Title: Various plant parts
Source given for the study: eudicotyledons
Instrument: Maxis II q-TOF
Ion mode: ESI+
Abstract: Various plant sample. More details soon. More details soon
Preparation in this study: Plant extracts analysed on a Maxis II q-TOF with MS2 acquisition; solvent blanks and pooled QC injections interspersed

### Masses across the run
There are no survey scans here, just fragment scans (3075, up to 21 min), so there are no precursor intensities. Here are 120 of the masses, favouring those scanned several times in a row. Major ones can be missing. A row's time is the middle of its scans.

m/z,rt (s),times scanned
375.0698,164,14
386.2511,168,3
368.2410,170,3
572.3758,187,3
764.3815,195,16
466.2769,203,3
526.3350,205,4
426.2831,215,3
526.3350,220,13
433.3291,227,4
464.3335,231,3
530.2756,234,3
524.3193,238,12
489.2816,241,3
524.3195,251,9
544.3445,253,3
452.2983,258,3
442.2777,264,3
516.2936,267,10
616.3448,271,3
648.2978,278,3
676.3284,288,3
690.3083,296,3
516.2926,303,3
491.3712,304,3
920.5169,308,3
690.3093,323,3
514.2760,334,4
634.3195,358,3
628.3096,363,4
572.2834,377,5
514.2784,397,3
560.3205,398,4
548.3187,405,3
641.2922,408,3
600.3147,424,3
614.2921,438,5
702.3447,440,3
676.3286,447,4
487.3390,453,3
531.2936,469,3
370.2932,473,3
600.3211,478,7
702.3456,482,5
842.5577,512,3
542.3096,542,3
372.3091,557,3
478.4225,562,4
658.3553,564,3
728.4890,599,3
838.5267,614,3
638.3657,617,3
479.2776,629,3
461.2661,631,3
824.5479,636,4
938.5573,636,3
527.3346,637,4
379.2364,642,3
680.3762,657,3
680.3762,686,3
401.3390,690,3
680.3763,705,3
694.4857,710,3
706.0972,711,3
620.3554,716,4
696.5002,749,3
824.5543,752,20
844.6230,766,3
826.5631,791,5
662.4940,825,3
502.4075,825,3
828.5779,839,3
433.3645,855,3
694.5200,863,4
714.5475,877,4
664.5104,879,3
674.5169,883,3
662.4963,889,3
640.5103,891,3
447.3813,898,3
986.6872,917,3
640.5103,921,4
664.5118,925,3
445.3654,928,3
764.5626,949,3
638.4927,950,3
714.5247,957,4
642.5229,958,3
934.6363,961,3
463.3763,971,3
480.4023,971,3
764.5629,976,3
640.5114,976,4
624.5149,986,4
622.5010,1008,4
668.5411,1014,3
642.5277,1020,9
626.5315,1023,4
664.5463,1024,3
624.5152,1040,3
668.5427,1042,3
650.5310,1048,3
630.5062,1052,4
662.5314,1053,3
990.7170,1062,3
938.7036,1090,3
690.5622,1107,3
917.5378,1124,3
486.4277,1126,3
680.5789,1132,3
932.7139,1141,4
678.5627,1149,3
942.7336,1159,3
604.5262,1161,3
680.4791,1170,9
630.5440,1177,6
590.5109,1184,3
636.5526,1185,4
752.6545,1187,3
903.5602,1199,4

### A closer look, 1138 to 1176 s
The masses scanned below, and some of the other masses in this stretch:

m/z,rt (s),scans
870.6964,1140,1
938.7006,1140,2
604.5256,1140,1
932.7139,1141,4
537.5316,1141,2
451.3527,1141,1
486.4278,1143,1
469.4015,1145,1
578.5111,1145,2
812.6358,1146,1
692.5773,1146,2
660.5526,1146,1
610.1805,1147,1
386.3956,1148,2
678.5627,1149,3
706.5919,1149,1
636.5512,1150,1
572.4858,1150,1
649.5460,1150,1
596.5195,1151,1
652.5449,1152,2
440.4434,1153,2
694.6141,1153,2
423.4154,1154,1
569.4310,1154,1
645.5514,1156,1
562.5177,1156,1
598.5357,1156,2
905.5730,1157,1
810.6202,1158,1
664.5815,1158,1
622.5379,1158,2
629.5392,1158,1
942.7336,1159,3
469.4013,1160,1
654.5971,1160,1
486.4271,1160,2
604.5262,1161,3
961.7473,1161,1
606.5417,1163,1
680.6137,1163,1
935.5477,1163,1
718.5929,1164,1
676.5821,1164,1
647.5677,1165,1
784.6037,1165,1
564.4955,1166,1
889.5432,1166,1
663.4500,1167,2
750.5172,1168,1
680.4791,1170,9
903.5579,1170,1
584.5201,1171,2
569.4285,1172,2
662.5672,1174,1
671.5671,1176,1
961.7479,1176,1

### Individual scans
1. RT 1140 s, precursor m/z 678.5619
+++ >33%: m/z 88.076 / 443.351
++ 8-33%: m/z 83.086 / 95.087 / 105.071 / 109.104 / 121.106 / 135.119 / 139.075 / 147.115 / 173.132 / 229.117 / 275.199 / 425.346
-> Tentative composition C41H76NO6+.

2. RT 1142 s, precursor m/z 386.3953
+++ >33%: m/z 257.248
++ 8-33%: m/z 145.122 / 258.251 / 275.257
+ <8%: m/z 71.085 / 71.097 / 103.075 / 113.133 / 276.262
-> Ion C24H52NO2+, likely [M+NH4]+ of C24H48O2; structure open. Likely class: Fatty Acyls.
Candidates for C24H48O2 [M+NH4]+, with the chance of each:
6-methylheptyl hexadecanoate, CCCCCCCCCCCCCCCC(=O)OCCCCCC(C)C, p=10%
Ethylhexyl palmitate, CCCCCCCCCCCCCCCC(=O)OCC(CC)CCCC, p=4%
none of these, p=86%
Peak assignments:
257.248: C16H33O2+
145.122: C8H17O2+
113.133: C8H17+

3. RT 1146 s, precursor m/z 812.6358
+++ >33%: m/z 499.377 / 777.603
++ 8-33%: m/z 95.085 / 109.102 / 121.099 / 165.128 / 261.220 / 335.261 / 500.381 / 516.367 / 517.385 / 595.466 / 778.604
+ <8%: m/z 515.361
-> Mass differences fit H2O + NH3 to 777.603. Fragments with one fitting formula: 165.128 C11H17O+, 109.102 C8H13+, 95.085 C7H11+.

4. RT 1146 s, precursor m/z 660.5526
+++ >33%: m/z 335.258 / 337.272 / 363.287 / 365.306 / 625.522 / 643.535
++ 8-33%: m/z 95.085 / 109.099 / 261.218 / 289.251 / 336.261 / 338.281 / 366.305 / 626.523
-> Fragments are those of a diacylglycerol. Mass fits DG 38:5, C41H70O5, as [M+NH4]+.
Peak assignments:
365.306: C23H41O3+
363.287: C23H39O3+
337.272: C21H37O3+
335.258: C21H35O3+
289.251: C20H33O+
95.085: C7H11+

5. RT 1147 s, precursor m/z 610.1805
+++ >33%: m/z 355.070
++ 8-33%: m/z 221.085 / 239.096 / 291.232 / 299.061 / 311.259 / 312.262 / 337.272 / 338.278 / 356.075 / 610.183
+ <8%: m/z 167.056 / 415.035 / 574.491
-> Likely siloxane background ion. This scan alone may not settle the call.

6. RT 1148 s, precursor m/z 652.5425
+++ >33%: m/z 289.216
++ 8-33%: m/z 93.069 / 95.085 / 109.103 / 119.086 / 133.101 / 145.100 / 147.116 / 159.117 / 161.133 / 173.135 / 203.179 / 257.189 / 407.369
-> Tentative composition C39H74NO6+. This scan alone may not settle the call.
Peak assignments:
289.216: C19H29O2+
257.189: C18H25O+
203.179: C15H23+
119.086: C9H11+
95.085: C7H11+
93.069: C7H9+

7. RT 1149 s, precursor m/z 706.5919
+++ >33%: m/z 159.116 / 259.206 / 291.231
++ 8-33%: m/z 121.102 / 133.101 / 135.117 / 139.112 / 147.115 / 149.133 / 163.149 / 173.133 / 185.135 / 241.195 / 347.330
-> Tentative composition C43H80NO6+.
Peak assignments:
347.330: C24H43O+
291.231: C19H31O2+
259.206: C18H27O+
241.195: C18H25+
173.133: C13H17+
163.149: C12H19+
149.133: C11H17+
139.112: C9H15O+

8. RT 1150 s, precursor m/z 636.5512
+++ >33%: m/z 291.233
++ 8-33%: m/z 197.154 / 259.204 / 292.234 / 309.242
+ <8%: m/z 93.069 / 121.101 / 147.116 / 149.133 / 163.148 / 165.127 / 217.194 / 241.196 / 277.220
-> Tentative composition C39H74NO5+.
Peak assignments:
309.242: C19H33O3+
291.233: C19H31O2+
259.204: C18H27O+
241.196: C18H25+
217.194: C16H25+
197.154: C12H21O2+
165.127: C11H17O+
163.148: C12H19+
93.069: C7H9+

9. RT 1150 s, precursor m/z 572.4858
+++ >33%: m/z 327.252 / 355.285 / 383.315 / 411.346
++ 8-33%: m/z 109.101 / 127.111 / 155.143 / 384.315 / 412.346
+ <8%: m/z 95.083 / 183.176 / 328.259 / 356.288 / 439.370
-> Lipid: TG 30:0 (C33H62O6, [M+NH4]+).
Peak assignments:
411.346: C25H47O4+
383.315: C23H43O4+
355.285: C21H39O4+
327.252: C19H35O4+
155.143: C10H19O+
127.111: C8H15O+
109.101: C8H13+

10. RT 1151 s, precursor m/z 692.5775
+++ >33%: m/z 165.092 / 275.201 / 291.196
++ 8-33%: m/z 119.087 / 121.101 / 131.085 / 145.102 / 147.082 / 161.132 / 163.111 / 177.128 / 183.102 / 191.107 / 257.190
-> Ion C42H78NO6+, likely [M+NH4]+ of C42H74O6; structure open.
Peak assignments:
291.196: C18H27O3+
275.201: C18H27O2+
257.190: C18H25O+
191.107: C12H15O2+
183.102: C10H15O3+
163.111: C11H15O+
131.085: C10H11+

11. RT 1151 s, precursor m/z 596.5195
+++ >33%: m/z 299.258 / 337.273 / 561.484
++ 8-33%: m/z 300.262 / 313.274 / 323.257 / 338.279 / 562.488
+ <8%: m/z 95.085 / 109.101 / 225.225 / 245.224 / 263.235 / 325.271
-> Fragments are those of a diacylglycerol. Mass fits DG 15:0_18:2, C36H66O5, as [M+NH4]+.
Peak assignments:
561.484: C36H65O4+
337.273: C21H37O3+
323.257: C20H35O3+
313.274: C19H37O3+
299.258: C18H35O3+
263.235: C18H31O+
109.101: C8H13+
95.085: C7H11+

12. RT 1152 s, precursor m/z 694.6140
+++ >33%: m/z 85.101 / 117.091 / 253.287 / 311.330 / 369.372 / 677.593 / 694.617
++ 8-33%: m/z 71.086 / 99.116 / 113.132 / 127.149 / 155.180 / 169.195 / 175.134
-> Ion formula C39H84NO8+; adduct and structure open. Likely class: Organooxygen compounds.
Peak assignments:
694.617: C39H84NO8+ (precursor)
677.593: C39H81O8+
369.372: C24H49O2+
311.330: C21H43O+
175.134: C12H17N+•
169.195: C12H25+
127.149: C9H19+
117.091: C6H13O2+
113.132: C8H17+
99.116: C7H15+
85.101: C6H13+
71.086: C5H11+

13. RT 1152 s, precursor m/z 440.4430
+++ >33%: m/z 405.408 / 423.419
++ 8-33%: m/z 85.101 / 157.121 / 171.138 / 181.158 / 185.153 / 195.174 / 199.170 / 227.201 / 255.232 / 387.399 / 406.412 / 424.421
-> Likely the lipid FA 28:1 (C28H54O2, [M+NH4]+).
Peak assignments:
423.419: C28H55O2+
405.408: C28H53O+
387.399: C28H51+
255.232: C16H31O2+
227.201: C14H27O2+
195.174: C13H23O+
185.153: C11H21O2+
181.158: C12H21O+
171.138: C10H19O2+
157.121: C9H17O2+
85.101: C6H13+

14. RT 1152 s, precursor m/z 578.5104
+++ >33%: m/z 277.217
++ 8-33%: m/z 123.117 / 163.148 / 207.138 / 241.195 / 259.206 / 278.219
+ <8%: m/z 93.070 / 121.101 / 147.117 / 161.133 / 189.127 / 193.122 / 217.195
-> Ion C36H68NO4+, likely [M+NH4]+ of C36H64O4; structure open. Likely class: Fatty Acyls.
Peak assignments:
277.217: C18H29O2+
259.206: C18H27O+
241.195: C18H25+
217.195: C16H25+
207.138: C13H19O2+
193.122: C12H17O2+
189.127: C13H17O+
163.148: C12H19+
123.117: C9H15+
93.070: C7H9+

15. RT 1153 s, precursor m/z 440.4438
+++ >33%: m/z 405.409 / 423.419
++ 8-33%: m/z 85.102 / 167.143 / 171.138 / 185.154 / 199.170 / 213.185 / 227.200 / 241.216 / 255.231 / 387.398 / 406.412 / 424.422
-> Likely the lipid FA 28:1 (C28H54O2, [M+NH4]+).
Peak assignments:
423.419: C28H55O2+
405.409: C28H53O+
387.398: C28H51+
255.231: C16H31O2+
241.216: C15H29O2+
227.200: C14H27O2+
213.185: C13H25O2+
185.154: C11H21O2+
171.138: C10H19O2+
167.143: C11H19O+
85.102: C6H13+

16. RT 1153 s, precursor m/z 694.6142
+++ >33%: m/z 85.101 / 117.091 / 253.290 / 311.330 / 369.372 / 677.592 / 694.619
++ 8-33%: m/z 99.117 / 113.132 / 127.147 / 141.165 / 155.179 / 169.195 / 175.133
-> Ion C39H84NO8+, likely [M+NH4]+ of C39H80O8; structure open. Likely class: Organooxygen compounds.
Candidates for C39H80O8 [M+NH4]+, with the chance of each:
CCCCCCCCCCCCCCCCCCOC(C)COC(C)COC(C)COC(C)COC(C)COC(C)COC(C)CO, p=8%
CCCCCCCCCCCCCCCCCCOCC(C)OCC(C)OCC(C)OCC(C)OCC(C)OCC(C)OCC(C)O (in silico), p=7%
none of these, p=85%
Peak assignments:
694.619: C39H84NO8+ (precursor)
677.592: C39H81O8+
369.372: C24H49O2+
311.330: C21H43O+
175.133: C9H19O3+
169.195: C12H25+
155.179: C11H23+
127.147: C9H19+
117.091: C6H13O2+
113.132: C8H17+
99.117: C7H15+
85.101: C6H13+

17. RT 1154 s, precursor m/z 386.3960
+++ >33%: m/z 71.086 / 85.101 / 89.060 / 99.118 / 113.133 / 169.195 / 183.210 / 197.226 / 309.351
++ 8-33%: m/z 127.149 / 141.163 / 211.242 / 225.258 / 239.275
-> Ion C24H52NO2+, likely [M+NH4]+ of C24H48O2; structure open.
Peak assignments:
309.351: C22H45+
225.258: C16H33+
211.242: C15H31+
197.226: C14H29+
183.210: C13H27+
169.195: C12H25+
141.163: C10H21+
113.133: C8H17+
85.101: C6H13+
71.086: C5H11+

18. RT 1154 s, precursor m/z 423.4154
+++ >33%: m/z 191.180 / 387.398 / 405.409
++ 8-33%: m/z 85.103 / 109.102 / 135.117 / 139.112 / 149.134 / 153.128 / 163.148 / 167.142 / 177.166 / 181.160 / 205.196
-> Elutes with scan 13, and together they fit one molecule, C28H54O2, as [M+NH4]+ there and [M+H]+ here. The ion is then C28H55O2+.
Peak assignments:
405.409: C28H53O+
387.398: C28H51+
191.180: C14H23+
167.142: C11H19O+
163.148: C12H19+
153.128: C10H17O+
139.112: C9H15O+

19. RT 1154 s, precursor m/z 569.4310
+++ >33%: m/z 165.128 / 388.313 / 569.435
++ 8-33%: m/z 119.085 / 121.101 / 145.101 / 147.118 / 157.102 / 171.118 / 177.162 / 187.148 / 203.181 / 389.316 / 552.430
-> Ion C40H57O2+, likely [M+H]+ of C40H56O2; structure open. Likely class: Prenol lipids.
Candidates for C40H56O2 [M+H]+, with the chance of each:
Zeaxanthin, CC(C=CC=C(C)C=CC1=C(C)CC(O)CC1(C)C)=CC=CC=C(C)C=CC=C(C)C=CC1=C(C)CC(O)CC1(C)C, p=26%
Cryptoflavin, CC(C=CC=C(C)C=CC1=C(C)CC(O)CC1(C)C)=CC=CC=C(C)C=CC=C(C)C1C=C2C(C)(C)CCCC2(C)O1, p=7%
CC(C=CC1=C(C)CCCC1(C)C)=CC=CC(C)=CCOC(=O)C=C(C)C=CC=C(C)C=CC1=C(C)CCCC1(C)C, p=5%
CC(C=CC=C(C)C=CC1=C(C)C(=O)C(O)CC1(C)C)=CC=CC=C(C)C=CC=C(C)CCC1=C(C)CCCC1(C)C, p=4%
5,8-Epoxy-5,8-dihydro-beta,beta-caroten-3-ol, CC(C=CC=C(C)C=CC1=C(C)CCCC1(C)C)=CC=CC=C(C)C=CC=C(C)C1C=C2C(C)(C)CC(O)CC2(C)O1, p=4%
none of these, p=54%
Peak assignments:
569.435: C40H57O2+ (precursor)
552.430: C40H56O+•
388.313: C29H40+•
187.148: C14H19+
165.128: C11H17O+
157.102: C12H13+
119.085: C9H11+

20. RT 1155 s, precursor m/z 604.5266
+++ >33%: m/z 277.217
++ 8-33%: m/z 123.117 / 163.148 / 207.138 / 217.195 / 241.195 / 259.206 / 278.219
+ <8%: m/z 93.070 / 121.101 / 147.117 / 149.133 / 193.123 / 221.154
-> Tentatively CCC=CCC=CCC=CCC=CCCCCC(=O)OC(CCCCCC)CCCCCCCCCCCCC(=O)O or a related isomer (C38H66O4, [M+NH4]+). Likely class: Fatty Acyls.
Peak assignments:
277.217: C18H29O2+
259.206: C18H27O+
241.195: C18H25+
221.154: C14H21O2+
217.195: C16H25+
207.138: C13H19O2+
193.123: C12H17O2+
163.148: C12H19+
149.133: C11H17+
123.117: C9H15+
93.070: C7H9+

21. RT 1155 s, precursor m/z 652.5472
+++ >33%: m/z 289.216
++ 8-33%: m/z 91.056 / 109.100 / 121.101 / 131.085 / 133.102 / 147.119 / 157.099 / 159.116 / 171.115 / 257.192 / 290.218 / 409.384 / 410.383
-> Ion C39H74NO6+, likely [M+NH4]+ of C39H70O6; structure open.
Peak assignments:
289.216: C19H29O2+
131.085: C10H11+
109.100: C8H13+

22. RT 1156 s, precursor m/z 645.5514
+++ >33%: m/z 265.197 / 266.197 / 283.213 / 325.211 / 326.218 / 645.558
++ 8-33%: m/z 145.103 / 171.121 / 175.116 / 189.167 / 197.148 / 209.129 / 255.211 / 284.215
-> Ion formula C40H73N2O4+; adduct and structure open. Another ion of the same compound would help confirm this.
Peak assignments:
645.558: C40H73N2O4+ (precursor)
326.218: C17H30N2O4+•
325.211: C17H29N2O4+
266.197: C15H26N2O2+•
255.211: C19H27+
209.129: C11H17N2O2+

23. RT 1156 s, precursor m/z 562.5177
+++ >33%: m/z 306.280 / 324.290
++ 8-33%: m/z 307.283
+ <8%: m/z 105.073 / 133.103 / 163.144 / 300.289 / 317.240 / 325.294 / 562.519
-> Ion C36H68NO3+, likely [M+H]+ of C36H67NO3; structure open.
Candidates for C36H67NO3 [M+H]+, with the chance of each:
CCCCCC=CCC=CCCCCCCCC(=O)NCCOC(=O)CCCCCCCCCCCCCCC (in silico), p=15%
N-hexadecanoyl-N-(2-hydroxyethyl)octadeca-9,12-dienamide, CCCCCC=CCC=CCCCCCCCC(=O)N(CCO)C(=O)CCCCCCCCCCCCCCC, p=7%
2-(hexadecanoylamino)ethyl (9Z,12Z)-octadeca-9,12-dienoate, CCCCCC=CCC=CCCCCCCCC(=O)OCCNC(=O)CCCCCCCCCCCCCCC, p=6%
none of these, p=72%
Peak assignments:
562.519: C36H68NO3+ (precursor)
324.290: C20H38NO2+
306.280: C20H36NO+

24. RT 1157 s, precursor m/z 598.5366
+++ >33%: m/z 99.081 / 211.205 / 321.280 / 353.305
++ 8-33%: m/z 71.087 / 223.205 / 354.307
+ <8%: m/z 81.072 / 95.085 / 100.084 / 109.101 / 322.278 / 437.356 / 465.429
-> Ion C36H72NO5+, likely [M+NH4]+ of C36H68O5; structure open.
Peak assignments:
353.305: C22H41O3+
223.205: C15H27O+
211.205: C14H27O+
109.101: C8H13+
99.081: C6H11O+
95.085: C7H11+

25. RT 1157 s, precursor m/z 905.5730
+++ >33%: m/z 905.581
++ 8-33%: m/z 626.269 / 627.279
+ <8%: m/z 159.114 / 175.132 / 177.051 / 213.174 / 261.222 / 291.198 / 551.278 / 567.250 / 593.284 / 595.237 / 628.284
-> Unknown.

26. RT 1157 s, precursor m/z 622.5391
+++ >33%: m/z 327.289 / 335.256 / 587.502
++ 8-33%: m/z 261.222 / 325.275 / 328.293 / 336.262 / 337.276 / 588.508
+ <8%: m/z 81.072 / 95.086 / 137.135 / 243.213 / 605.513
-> Ion formula C38H72NO5+; adduct and structure open. Likely class: Glycerolipids.
Peak assignments:
605.513: C38H69O5+
588.508: C38H68O4+•
587.502: C38H67O4+
337.276: C24H35N+•
335.256: C21H35O3+
327.289: C20H39O3+
325.275: C23H35N+•
95.086: C7H11+

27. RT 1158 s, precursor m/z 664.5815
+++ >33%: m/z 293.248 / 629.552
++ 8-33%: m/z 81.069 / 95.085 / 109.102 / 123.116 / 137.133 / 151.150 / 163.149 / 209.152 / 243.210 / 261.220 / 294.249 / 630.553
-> Tentative composition C41H78NO5+.
Peak assignments:
629.552: C41H73O4+
293.248: C19H33O2+
261.220: C18H29O+
243.210: C18H27+
209.152: C13H21O2+
137.133: C10H17+
123.116: C9H15+
109.102: C8H13+
95.085: C7H11+
81.069: C6H9+

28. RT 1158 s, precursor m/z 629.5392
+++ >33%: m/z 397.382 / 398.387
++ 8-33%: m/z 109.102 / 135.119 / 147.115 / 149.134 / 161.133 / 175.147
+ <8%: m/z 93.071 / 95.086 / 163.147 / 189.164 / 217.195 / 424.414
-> Fragments with one fitting formula: 163.147 C12H19+, 109.102 C8H13+, 95.086 C7H11+.

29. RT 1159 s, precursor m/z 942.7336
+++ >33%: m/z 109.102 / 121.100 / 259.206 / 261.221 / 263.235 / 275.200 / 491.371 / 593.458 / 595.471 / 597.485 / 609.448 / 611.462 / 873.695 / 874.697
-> Fragments with one fitting formula: 109.102 C8H13+. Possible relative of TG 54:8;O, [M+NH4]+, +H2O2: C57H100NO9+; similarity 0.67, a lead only.

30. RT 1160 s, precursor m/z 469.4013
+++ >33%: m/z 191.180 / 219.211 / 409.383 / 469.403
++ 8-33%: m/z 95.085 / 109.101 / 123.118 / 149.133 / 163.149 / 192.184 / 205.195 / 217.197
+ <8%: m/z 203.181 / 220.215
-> Ion C32H53O2+, likely [M+H]+ of C32H52O2; structure open. Likely class: Prenol lipids.
Candidates for C32H52O2 [M+H]+, with the chance of each:
beta-amyrin acetate, CC(=O)OC1CCC2(C)C(CCC3(C)C2CC=C2C4CC(C)(C)CCC4(C)CCC23C)C1(C)C, p=7%
CC(=O)OC1CCC2(C)C(CCC3(C)C2CC=C2C4C(C)C(C)CCC4(C)CCC23C)C1(C)C, p=7%
none of these, p=86%
Peak assignments:
469.403: C32H53O2+ (precursor)
409.383: C30H49+
219.211: C16H27+
205.195: C15H25+
191.180: C14H23+
149.133: C11H17+
109.101: C8H13+
95.085: C7H11+

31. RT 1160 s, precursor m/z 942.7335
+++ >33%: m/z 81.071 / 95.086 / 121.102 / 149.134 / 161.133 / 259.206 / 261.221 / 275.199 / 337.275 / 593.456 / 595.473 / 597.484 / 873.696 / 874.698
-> Fragments with one fitting formula: 95.086 C7H11+.

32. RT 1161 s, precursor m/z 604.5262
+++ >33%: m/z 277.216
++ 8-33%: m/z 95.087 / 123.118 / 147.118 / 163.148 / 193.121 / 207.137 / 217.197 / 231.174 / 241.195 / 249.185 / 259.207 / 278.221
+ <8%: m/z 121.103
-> Tentatively CCC=CCC=CCC=CCC=CCCCCC(=O)OC(CCCCCC)CCCCCCCCCCCCC(=O)O or a related isomer (C38H66O4, [M+NH4]+). Likely class: Fatty Acyls.
Peak assignments:
277.216: C18H29O2+
249.185: C16H25O2+
241.195: C18H25+
231.174: C16H23O+
207.137: C13H19O2+
193.121: C12H17O2+
163.148: C12H19+

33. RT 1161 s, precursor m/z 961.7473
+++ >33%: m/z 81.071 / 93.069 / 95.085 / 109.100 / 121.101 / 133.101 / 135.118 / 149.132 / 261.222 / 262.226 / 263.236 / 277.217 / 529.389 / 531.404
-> Fragments with one fitting formula: 149.132 C11H17+, 109.100 C8H13+, 95.085 C7H11+, 93.069 C7H9+.

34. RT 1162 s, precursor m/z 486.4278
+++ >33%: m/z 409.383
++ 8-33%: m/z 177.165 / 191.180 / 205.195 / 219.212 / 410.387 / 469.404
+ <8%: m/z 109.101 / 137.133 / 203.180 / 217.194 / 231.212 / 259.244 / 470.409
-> Appears at about the same time as scan 30, and the two masses fit one molecule, C32H52O2, as [M+H]+ there and [M+NH4]+ here. That would make the ion C32H56NO2+.
Candidates for C32H52O2 [M+NH4]+, with the chance of each:
lupeol acetate, C=C(C)C1CCC2(C)CCC3(C)C(CCC4C5(C)CCC(OC(C)=O)C(C)(C)C5CCC43C)C12, p=19%
taraxasterol acetate, C=C1CCC2(C)CCC3(C)C(CCC4C5(C)CCC(OC(C)=O)C(C)(C)C5CCC43C)C2C1C, p=12%
Germanicol acetate, CC(=O)OC1CCC2(C)C(CCC3(C)C2CCC2C4=CC(C)(C)CCC4(C)CCC23C)C1(C)C, p=9%
none of these, p=60%
Peak assignments:
469.404: C32H53O2+
409.383: C30H49+
217.194: C16H25+
205.195: C15H25+
203.180: C15H23+
109.101: C8H13+

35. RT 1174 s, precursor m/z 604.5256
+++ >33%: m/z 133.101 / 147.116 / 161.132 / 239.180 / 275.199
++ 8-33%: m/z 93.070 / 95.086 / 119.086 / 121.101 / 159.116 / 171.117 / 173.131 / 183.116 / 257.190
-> Tentatively CCC=CCC=CCC=CCC=CCCCCC(=O)OC(CCCCCC)CCCCCCCCCCCCC(=O)O or a related isomer (C38H66O4, [M+NH4]+).
Peak assignments:
275.199: C18H27O2+
257.190: C18H25O+
239.180: C18H23+
183.116: C14H15+
173.131: C13H17+
171.117: C13H15+
119.086: C9H11+
95.086: C7H11+
93.070: C7H9+

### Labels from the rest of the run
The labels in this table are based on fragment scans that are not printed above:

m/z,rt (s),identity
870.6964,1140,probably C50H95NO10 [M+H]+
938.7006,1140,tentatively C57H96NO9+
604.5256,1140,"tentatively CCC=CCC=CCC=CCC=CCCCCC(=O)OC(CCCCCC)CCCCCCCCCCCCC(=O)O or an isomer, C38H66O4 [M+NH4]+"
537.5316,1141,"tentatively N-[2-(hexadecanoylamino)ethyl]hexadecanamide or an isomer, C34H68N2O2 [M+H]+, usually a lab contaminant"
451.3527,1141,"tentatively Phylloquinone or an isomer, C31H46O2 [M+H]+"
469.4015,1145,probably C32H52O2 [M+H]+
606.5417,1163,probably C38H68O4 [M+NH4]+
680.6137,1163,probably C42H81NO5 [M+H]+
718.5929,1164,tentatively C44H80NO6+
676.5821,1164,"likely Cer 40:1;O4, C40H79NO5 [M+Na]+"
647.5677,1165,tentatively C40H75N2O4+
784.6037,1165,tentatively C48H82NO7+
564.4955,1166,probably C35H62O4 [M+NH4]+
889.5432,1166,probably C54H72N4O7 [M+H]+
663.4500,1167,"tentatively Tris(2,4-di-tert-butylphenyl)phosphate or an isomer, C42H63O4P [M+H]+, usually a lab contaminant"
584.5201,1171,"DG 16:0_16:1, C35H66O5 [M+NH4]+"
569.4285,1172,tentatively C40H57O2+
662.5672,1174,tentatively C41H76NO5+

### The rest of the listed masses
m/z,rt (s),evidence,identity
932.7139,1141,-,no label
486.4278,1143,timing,probably [M+NH4]+ of the molecule that gives 469.4015 (C32H52O2)
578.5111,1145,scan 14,probably C36H64O4 [M+NH4]+
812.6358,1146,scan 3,no label
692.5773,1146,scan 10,probably C42H74O6 [M+NH4]+
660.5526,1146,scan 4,"DG 38:5, C41H70O5 [M+NH4]+"
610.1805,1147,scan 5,probably a siloxane background ion
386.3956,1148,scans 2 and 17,probably C24H48O2 [M+NH4]+
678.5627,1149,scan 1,tentatively C41H76NO6+
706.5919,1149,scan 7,tentatively C43H80NO6+
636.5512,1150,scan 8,tentatively C39H74NO5+
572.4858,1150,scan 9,"TG 30:0, C33H62O6 [M+NH4]+"
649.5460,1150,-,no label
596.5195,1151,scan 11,"DG 15:0_18:2, C36H66O5 [M+NH4]+"
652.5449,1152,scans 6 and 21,probably C39H70O6 [M+NH4]+
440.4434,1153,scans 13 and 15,"likely FA 28:1, C28H54O2 [M+NH4]+"
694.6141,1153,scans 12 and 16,probably C39H80O8 [M+NH4]+
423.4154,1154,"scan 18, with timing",probably [M+H]+ of the molecule that gives 440.4434 (likely FA 28:1)
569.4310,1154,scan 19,probably C40H56O2 [M+H]+
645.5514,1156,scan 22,probably C40H73N2O4+
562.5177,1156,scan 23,probably C36H67NO3 [M+H]+
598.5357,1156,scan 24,probably C36H68O5 [M+NH4]+
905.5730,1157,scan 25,no label
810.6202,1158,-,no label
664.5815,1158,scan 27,tentatively C41H78NO5+
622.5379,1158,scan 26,C38H72NO5+
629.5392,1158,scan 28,no label
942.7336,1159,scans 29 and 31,no label
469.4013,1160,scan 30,probably C32H52O2 [M+H]+
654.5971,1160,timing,probably [M+H]+ of the molecule that gives 676.5821 (likely Cer 40:1;O4)
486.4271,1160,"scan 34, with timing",probably [M+NH4]+ of the molecule that gives 469.4013 (C32H52O2)
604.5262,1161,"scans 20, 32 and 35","tentatively CCC=CCC=CCC=CCC=CCCCCC(=O)OC(CCCCCC)CCCCCCCCCCCCC(=O)O or an isomer, C38H66O4 [M+NH4]+"
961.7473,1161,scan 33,no label
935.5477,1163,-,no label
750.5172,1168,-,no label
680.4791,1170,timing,"probably [M+NH4]+ of the molecule that gives 663.4500 (tentatively Tris(2,4-di-tert-butylphenyl)phosphate or an isomer), usually a lab contaminant"
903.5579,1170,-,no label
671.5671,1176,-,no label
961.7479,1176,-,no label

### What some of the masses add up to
- At 1145 s, 2 masses probably come from one molecule, C32H52O2: 469.4015 [M+H]+ and 486.4278 [M+NH4]+.
- At 1153 s, 2 masses probably come from one molecule, likely FA 28:1 (C28H54O2): 440.4434 [M+NH4]+ and 423.4154 [M+H]+.
- At 1160 s, 2 masses probably come from one molecule, C32H52O2: 469.4013 [M+H]+ and 486.4271 [M+NH4]+.
- At 1164 s, 2 masses probably come from one molecule, likely Cer 40:1;O4 (C40H79NO5): 676.5821 [M+Na]+ and 654.5971 [M+H]+.
- At 1167 s, 2 masses probably come from one molecule, tentatively Tris(2,4-di-tert-butylphenyl)phosphate or an isomer (C42H63O4P), usually a lab contaminant: 663.4500 [M+H]+ and 680.4791 [M+NH4]+.